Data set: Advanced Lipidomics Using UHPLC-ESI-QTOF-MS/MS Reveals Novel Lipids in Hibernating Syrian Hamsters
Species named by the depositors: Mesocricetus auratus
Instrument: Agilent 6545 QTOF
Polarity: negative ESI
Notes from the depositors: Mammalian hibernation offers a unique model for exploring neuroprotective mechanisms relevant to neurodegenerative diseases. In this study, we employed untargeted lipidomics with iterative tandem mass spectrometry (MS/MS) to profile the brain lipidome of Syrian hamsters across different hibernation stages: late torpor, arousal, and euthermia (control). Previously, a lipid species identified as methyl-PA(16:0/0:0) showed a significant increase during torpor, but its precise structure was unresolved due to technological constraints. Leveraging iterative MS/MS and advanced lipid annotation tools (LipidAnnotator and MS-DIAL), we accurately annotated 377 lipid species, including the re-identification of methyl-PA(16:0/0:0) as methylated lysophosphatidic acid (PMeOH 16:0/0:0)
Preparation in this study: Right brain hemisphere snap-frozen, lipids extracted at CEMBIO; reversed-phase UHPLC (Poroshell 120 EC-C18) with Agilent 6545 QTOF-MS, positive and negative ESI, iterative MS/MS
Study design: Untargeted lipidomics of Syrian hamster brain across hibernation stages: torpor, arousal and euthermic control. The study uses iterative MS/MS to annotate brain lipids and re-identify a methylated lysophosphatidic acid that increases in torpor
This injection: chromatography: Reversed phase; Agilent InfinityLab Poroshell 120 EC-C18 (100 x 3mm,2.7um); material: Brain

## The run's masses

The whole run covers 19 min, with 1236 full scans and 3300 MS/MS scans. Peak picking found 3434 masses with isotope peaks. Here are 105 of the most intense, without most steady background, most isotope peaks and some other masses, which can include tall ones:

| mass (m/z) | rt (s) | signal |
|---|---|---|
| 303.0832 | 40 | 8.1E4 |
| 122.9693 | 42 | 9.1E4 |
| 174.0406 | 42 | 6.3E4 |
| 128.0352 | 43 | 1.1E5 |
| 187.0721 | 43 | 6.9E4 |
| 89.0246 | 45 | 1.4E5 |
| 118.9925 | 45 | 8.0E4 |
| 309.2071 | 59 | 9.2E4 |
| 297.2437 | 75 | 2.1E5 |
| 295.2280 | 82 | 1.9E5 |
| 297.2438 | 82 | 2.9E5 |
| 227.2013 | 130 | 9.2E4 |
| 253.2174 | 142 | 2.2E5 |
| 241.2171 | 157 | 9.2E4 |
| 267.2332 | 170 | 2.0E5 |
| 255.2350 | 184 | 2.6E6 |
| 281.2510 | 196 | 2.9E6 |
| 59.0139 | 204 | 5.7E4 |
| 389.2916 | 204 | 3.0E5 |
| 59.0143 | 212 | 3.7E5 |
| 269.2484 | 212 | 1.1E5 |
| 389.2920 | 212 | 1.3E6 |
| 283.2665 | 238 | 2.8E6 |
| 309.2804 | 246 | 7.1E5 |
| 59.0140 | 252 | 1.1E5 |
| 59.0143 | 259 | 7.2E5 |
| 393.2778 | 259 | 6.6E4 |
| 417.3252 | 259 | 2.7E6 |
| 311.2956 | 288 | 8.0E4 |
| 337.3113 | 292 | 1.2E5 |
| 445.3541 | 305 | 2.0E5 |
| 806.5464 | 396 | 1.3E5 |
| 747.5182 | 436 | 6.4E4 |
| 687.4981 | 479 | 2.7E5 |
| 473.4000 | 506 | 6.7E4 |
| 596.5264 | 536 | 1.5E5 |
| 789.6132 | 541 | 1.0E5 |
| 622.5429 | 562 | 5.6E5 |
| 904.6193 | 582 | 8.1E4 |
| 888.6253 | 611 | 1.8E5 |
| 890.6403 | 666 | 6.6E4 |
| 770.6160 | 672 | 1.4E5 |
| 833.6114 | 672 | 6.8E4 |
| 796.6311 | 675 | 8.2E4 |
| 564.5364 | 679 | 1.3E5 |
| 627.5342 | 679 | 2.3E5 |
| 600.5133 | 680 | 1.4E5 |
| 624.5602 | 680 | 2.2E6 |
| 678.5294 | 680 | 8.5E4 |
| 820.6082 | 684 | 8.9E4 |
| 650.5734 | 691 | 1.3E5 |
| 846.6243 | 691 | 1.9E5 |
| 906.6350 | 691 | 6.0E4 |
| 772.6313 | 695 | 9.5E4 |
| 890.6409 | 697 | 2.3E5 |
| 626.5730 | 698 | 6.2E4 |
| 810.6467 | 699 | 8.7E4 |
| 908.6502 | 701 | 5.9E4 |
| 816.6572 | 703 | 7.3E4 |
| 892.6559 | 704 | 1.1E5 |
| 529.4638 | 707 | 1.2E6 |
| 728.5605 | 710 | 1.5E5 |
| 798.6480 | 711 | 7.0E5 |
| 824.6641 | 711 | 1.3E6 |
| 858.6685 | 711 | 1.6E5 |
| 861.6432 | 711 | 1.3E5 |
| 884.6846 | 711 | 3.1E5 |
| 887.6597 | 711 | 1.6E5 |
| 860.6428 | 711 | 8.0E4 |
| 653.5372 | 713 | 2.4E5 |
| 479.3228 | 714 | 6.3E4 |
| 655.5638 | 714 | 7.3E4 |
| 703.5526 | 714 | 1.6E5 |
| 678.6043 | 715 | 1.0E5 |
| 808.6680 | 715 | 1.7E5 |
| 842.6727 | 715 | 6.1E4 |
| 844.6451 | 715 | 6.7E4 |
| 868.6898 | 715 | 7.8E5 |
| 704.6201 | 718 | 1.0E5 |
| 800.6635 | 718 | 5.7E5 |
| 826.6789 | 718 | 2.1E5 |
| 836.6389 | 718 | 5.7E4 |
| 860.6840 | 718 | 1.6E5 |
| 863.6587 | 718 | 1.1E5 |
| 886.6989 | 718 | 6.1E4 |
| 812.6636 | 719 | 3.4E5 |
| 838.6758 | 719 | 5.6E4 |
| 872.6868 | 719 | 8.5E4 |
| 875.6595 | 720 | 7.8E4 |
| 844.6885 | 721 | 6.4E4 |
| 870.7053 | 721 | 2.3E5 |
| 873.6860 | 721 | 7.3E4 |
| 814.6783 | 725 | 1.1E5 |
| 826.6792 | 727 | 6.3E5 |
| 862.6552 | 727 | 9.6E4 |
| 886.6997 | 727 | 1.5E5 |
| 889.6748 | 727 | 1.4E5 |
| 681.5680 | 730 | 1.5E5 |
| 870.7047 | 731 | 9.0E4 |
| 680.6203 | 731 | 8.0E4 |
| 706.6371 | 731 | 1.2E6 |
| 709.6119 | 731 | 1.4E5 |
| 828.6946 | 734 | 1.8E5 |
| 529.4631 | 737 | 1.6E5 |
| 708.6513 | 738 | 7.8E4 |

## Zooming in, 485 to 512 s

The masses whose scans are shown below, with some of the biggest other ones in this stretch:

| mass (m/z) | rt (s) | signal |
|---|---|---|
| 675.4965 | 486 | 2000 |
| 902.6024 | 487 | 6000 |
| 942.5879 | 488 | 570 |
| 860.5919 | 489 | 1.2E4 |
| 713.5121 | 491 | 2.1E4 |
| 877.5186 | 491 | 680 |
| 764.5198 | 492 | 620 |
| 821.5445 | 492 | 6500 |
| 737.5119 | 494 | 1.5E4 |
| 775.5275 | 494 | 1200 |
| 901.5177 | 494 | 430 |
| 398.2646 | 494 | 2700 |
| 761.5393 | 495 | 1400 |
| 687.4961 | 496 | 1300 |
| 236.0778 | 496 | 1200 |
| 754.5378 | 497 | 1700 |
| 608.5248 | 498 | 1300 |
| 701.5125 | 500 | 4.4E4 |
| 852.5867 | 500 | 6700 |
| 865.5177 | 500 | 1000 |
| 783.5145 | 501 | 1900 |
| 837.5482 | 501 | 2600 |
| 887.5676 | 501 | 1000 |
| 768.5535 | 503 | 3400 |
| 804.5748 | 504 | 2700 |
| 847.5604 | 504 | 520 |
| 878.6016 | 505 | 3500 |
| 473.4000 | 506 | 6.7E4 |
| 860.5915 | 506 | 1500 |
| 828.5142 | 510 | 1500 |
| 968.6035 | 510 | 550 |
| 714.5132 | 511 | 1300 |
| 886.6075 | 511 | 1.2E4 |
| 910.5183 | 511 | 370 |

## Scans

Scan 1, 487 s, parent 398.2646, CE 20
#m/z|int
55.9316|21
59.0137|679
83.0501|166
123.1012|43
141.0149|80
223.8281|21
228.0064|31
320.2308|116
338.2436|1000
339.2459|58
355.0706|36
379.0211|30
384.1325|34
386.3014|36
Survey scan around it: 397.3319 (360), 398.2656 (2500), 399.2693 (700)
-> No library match. Tentative formulas, best first: C20H36N3O5-, score 0.36. Neutral losses: C2H4O2 to 338.2436. Low-mass fragments fit 83.0501 C5H7O-, 59.0137 C2H3O2-.

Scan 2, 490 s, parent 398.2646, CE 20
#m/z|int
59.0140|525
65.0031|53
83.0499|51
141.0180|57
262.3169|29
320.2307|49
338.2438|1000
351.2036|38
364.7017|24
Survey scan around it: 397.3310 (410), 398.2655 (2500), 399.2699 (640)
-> Best ion formula, uncertain: C20H36N3O5-. (p = 0.89).
Peak assignments:
  59.0140 C2H3O2-
  65.0031 C4HO-
  83.0499 C5H7O-
  338.2438 C18H32N3O3-

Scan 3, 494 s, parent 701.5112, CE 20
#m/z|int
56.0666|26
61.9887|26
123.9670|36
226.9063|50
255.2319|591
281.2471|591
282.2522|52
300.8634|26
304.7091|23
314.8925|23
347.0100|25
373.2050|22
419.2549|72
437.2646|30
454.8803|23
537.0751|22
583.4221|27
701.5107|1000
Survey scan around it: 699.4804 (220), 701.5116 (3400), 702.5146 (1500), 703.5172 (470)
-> [M-H]- of C39H75O8P; a weak lead is CCCCCC=CCCCCCCCCCCC(=O)OC(COC(=O)CCCCCCCCCCCCCCC)COP(=O)(O)OCC or something close to it. (p = 0.52). Likely class: Glycerophospholipids.
Ranked candidates for C39H75O8P [M-H]-:
  CCCCCC=CCCCCCCCCCCC(=O)OC(COC(=O)CCCCCCCCCCCCCCC)COP(=O)(O)OCC 0.29
  CCCCCCCCC=CCCCCCCCC(=O)OCC(COP(=O)(O)OCC)OC(=O)CCCCCCCCCCCCCCC 0.17
  none of these 0.54
Peak assignments:
  255.2319 C16H31O2-
  281.2471 C18H33O2-
  419.2549 C21H40O6P-
  437.2646 C21H42O7P-
  701.5107 C39H74O8P- (precursor)

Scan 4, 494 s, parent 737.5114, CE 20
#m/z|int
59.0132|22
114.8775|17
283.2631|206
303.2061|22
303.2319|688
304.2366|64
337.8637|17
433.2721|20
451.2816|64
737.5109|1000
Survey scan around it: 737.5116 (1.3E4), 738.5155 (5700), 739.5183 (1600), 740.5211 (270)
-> Likely formula C42H75O8P ([M-H]-, ion C42H74O8P-). (p = 0.98). Likely class: Glycerophospholipids.
Ranked candidates for C42H75O8P [M-H]-:
  CCCCCC=CCC=CCC=CCC=CCCCC(=O)OC(COC(=O)CCCCCCCCCCCCCCCCC)COP(=O)(O)OC (in silico) 0.12
  CCCC=CCC=CCCCCCCCC(=O)OCC(COP(=O)(O)OC)OC(=O)CCCCCCCCCCCC=CCC=CCCCCC 0.07
  CCC=CCC=CCC=CCCCCCCCC(=O)OC(COC(=O)CCCCCCCCCC=CCCCCCCCC)COP(=O)(O)OC 0.04
  none of these 0.77
Peak assignments:
  283.2631 C18H35O2-
  303.2319 C20H31O2-
  451.2816 C22H44O7P-
  737.5109 C42H74O8P- (precursor)

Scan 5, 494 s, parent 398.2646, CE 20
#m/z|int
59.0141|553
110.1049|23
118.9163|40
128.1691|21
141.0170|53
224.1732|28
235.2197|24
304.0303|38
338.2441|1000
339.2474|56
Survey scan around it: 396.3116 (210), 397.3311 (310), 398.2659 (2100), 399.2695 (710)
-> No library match. Tentative formulas, best first: C20H36N3O5-, score 0.30. Neutral losses: C2H4O2 to 338.2441. Low-mass fragments fit 59.0141 C2H3O2-.

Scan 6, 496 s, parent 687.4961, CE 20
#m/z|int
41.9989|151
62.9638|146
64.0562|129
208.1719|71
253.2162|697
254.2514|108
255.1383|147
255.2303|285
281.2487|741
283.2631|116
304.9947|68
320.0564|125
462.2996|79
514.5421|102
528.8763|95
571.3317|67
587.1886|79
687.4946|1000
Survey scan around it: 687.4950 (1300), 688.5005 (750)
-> Likely formula C38H73O8P ([M-H]-, ion C38H72O8P-). (p = 0.81). Likely class: Glycerophospholipids.
Ranked candidates for C38H73O8P [M-H]-:
  CCCCCCC=CCCCCCCCCCC(=O)OC(COC(=O)CCCCCCCCCCCCCCC)COP(=O)(O)OC 0.18
  CCCCCCC=CCCCCCCCC(=O)OC(COC(=O)CCCCCCCCCCCCCCC)COP(=O)(O)OCCC 0.11
  CCCCCCC=CCCCCCCCC(=O)OC(COC(=O)CCCCCCCCCCCCCCCCC)COP(=O)(O)OC 0.11
  CCCCCCCCC=CCCCCCCCC(=O)OC(COC(=O)CCCCCCCCCCCCCCC)COP(=O)(O)OC 0.10
  CCCCCCC=CCCCCCCCC(=O)OC(COC(=O)CCCCCCCCCCCCCCCC)COP(=O)(O)OCC 0.04
  none of these 0.46
Peak assignments:
  253.2162 C16H29O2-
  255.1383 C17H19O2-
  281.2487 C18H33O2-
  283.2631 C18H35O2-
  687.4946 C38H72O8P- (precursor)

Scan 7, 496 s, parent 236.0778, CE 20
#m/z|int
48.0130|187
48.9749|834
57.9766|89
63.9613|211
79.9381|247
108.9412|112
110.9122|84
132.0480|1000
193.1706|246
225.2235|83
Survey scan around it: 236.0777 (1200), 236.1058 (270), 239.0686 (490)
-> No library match. Tentative formulas, best first: C9H18NO2S2-, score 0.39.

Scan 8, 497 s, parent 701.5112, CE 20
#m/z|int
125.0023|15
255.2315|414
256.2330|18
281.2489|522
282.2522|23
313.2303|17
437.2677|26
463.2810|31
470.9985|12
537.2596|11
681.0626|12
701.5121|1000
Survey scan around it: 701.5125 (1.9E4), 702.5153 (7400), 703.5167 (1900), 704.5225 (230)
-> The ion is C39H74O8P-. (p = 0.98). Likely class: Glycerophospholipids. A better scan would help confirm this.
Peak assignments:
  255.2315 C16H31O2-
  281.2489 C18H33O2-
  437.2677 C21H42O7P-
  463.2810 C23H44O7P-
  701.5121 C39H74O8P- (precursor)

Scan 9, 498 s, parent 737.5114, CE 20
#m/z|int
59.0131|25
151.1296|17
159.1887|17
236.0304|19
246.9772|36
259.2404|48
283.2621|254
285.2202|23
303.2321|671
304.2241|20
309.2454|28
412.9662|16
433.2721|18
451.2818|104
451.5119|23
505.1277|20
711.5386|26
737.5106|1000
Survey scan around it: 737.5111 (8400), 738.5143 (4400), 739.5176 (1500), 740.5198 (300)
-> Probably PA 39:4, C42H75O8P, as [M-H]-. A better scan would help confirm this. (p = 0.70).
Peak assignments:
  303.2321 C20H31O2-
  451.2818 C22H44O7P-
  737.5106 C42H74O8P- (precursor)

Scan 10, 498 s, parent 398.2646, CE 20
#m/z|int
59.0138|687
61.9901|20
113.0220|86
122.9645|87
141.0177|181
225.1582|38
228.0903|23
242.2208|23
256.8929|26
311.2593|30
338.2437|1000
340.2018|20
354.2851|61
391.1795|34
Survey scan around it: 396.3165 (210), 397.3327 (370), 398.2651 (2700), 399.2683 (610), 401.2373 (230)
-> Best ion formula, uncertain: C20H36N3O5-. A better scan would help confirm this. (p = 0.88).
Peak assignments:
  59.0138 C2H3O2-
  141.0177 C4H3N3O3-•
  338.2437 C18H32N3O3-

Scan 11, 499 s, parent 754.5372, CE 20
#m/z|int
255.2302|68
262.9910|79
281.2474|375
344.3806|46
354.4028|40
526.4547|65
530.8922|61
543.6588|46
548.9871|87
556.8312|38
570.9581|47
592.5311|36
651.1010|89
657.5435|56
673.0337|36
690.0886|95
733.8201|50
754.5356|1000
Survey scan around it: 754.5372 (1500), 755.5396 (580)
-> Best ion formula, uncertain: C42H77NO8P-.

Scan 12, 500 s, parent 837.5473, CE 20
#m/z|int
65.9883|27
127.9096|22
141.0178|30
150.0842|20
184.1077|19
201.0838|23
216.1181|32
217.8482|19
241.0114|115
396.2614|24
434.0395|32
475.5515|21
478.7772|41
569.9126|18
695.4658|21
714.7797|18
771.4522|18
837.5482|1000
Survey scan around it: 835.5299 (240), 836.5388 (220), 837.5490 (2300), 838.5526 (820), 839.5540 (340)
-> Probably PI 34:0, C43H83O13P, as [M-H]-.

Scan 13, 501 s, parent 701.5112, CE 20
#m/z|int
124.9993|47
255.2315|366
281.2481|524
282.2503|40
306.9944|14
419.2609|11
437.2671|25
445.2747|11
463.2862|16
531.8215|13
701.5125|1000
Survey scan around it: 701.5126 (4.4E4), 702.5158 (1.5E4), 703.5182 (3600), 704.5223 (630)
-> The ion is C39H74O8P-. A better scan would help confirm this. (p = 0.97).
Peak assignments:
  255.2315 C16H31O2-
  281.2481 C18H33O2-
  437.2671 C21H42O7P-
  701.5125 C39H74O8P- (precursor)

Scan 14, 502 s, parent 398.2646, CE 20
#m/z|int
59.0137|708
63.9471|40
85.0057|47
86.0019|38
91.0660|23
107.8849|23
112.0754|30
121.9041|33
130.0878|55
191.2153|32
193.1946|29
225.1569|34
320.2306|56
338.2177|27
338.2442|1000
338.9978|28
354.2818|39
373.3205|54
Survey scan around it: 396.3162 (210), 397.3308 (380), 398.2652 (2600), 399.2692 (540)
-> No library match. Tentative formulas, best first: C20H36N3O5-, score 0.36. Neutral losses: C2H4O2 to 338.2442. Low-mass fragments fit 130.0878 C6H12NO2-, 59.0137 C2H3O2-.

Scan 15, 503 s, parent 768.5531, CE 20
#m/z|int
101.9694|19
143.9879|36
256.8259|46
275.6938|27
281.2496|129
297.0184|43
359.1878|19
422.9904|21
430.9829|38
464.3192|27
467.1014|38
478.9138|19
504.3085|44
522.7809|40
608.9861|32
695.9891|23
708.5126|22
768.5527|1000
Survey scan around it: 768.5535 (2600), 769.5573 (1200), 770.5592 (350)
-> Best ion formula, uncertain: C43H79NO8P-.

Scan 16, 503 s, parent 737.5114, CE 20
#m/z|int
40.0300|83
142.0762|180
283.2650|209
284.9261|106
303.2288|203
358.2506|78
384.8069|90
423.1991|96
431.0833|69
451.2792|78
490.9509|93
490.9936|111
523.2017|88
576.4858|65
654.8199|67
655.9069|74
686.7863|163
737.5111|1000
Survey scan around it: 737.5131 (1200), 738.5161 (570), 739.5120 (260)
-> Best ion formula, uncertain: C42H74O8P-.

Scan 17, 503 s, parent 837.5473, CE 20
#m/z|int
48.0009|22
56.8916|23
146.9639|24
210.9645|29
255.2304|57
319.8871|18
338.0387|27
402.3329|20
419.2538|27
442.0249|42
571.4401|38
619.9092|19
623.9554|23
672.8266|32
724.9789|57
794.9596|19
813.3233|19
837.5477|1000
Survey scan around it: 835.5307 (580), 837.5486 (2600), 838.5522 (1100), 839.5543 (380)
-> Best ion formula, uncertain: C43H82O13P-. A better scan would help confirm this.

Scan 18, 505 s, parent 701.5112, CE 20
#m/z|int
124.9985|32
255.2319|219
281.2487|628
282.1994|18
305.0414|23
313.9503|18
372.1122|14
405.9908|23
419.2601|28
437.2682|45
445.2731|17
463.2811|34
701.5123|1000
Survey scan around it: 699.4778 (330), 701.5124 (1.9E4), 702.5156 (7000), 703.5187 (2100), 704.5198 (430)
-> [M-H]- of C39H75O8P; a weak lead is CCCCCC=CCCCCCCCCCCC(=O)OC(COC(=O)CCCCCCCCCCCCCCC)COP(=O)(O)OCC or something close to it. (p = 0.53). Likely class: Glycerophospholipids.
Ranked candidates for C39H75O8P [M-H]-:
  CCCCCC=CCCCCCCCCCCC(=O)OC(COC(=O)CCCCCCCCCCCCCCC)COP(=O)(O)OCC 0.29
  CCCCCCCCC=CCCCCCCCC(=O)OCC(COP(=O)(O)OCC)OC(=O)CCCCCCCCCCCCCCC 0.17
  none of these 0.54
Peak assignments:
  255.2319 C16H31O2-
  281.2487 C18H33O2-
  437.2682 C21H42O7P-
  463.2811 C23H44O7P-
  701.5123 C39H74O8P- (precursor)

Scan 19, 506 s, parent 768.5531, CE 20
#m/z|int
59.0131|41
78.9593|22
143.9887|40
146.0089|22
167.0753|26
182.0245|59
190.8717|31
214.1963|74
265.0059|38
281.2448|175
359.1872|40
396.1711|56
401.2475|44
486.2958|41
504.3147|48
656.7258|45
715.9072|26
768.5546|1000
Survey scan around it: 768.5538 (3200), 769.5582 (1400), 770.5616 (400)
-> Best ion formula, uncertain: C43H79NO8P-.

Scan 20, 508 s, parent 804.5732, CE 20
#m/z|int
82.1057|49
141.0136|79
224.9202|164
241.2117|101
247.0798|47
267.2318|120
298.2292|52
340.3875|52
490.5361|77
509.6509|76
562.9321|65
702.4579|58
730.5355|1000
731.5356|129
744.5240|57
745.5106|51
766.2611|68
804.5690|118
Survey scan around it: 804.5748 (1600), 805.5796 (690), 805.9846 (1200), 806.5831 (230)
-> Probably PC 33:1, C41H80NO8P, as [M+CH3COO]-. (p = 0.75).
Peak assignments:
  267.2318 C17H31O2-
  490.5361 C34H68N-
  730.5355 C40H77NO8P-
  804.5690 C43H83NO10P- (precursor)

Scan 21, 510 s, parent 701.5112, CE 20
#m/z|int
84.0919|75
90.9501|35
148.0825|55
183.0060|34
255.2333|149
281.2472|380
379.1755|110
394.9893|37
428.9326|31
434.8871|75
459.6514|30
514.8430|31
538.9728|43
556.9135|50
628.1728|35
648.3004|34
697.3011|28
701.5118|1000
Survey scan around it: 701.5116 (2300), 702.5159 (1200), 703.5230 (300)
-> Likely formula C39H75O8P ([M-H]-, ion C39H74O8P-). (p = 0.99). Likely class: Glycerophospholipids.
Ranked candidates for C39H75O8P [M-H]-:
  CCCCCC=CCCCCCCCCCCC(=O)OC(COC(=O)CCCCCCCCCCCCCCC)COP(=O)(O)OCC 0.18
  1-palmitoyl-2-oleoyl-glycero-3-phosphoethanol, CCCCCCCCC=CCCCCCCCC(=O)OC(COC(=O)CCCCCCCCCCCCCCC)COP(=O)(O)OCC 0.17
  CCCCCCCCC=CCCCCCCCC(=O)OCC(COP(=O)(O)OCC)OC(=O)CCCCCCCCCCCCCCC 0.16
  CCCCCCCCC=CCCCCCCCC(=O)OC(COC(=O)CCCCCCCCCCCCCCC)COP(=O)(O)CCO 0.03
  none of these 0.46
Peak assignments:
  183.0060 C4H8O6P-
  255.2333 C16H31O2-
  281.2472 C18H33O2-
  701.5118 C39H74O8P- (precursor)

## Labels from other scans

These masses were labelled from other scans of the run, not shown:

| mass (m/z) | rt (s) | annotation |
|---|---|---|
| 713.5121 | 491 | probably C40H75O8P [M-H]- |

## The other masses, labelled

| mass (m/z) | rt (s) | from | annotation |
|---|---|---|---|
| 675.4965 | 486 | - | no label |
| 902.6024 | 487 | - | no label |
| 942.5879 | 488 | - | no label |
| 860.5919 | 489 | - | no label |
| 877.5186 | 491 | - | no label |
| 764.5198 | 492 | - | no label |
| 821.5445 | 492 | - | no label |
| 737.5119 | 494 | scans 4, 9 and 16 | likely PA 39:4, C42H75O8P [M-H]- |
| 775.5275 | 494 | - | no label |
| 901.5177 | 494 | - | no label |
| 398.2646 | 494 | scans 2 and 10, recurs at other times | tentatively C20H36N3O5- (perhaps background, or a peak's tail) |
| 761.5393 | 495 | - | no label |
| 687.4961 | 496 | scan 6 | probably C38H73O8P [M-H]- |
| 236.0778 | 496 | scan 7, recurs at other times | no label (perhaps background, or a peak's tail) |
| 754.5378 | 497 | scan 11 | tentatively C42H77NO8P- |
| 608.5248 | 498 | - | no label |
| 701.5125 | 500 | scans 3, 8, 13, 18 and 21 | tentatively CCCCCC=CCCCCCCCCCCC(=O)OC(COC(=O)CCCCCCCCCCCCCCC)COP(=O)(O)OCC or an isomer, C39H75O8P [M-H]- |
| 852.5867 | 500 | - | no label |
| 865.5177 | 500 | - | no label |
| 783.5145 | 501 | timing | probably [M-H+CH3COONa]- of the molecule that gives 701.5125 (C39H75O8P) |
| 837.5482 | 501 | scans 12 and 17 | likely PI 34:0, C43H83O13P [M-H]- |
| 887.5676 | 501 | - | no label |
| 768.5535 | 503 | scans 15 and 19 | tentatively C43H79NO8P- |
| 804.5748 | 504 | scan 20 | likely PC 33:1, C41H80NO8P [M+CH3COO]- |
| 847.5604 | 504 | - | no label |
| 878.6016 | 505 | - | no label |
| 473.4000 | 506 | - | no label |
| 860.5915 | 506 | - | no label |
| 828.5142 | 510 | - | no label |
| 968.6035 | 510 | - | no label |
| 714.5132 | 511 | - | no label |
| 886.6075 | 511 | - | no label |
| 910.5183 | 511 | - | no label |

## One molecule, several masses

- At 500 s, 2 masses probably come from one molecule, tentatively CCCCCC=CCCCCCCCCCCC(=O)OC(COC(=O)CCCCCCCCCCCCCCC)COP(=O)(O)OCC or an isomer (C39H75O8P): 701.5125 [M-H]- and 783.5145 [M-H+CH3COONa]-.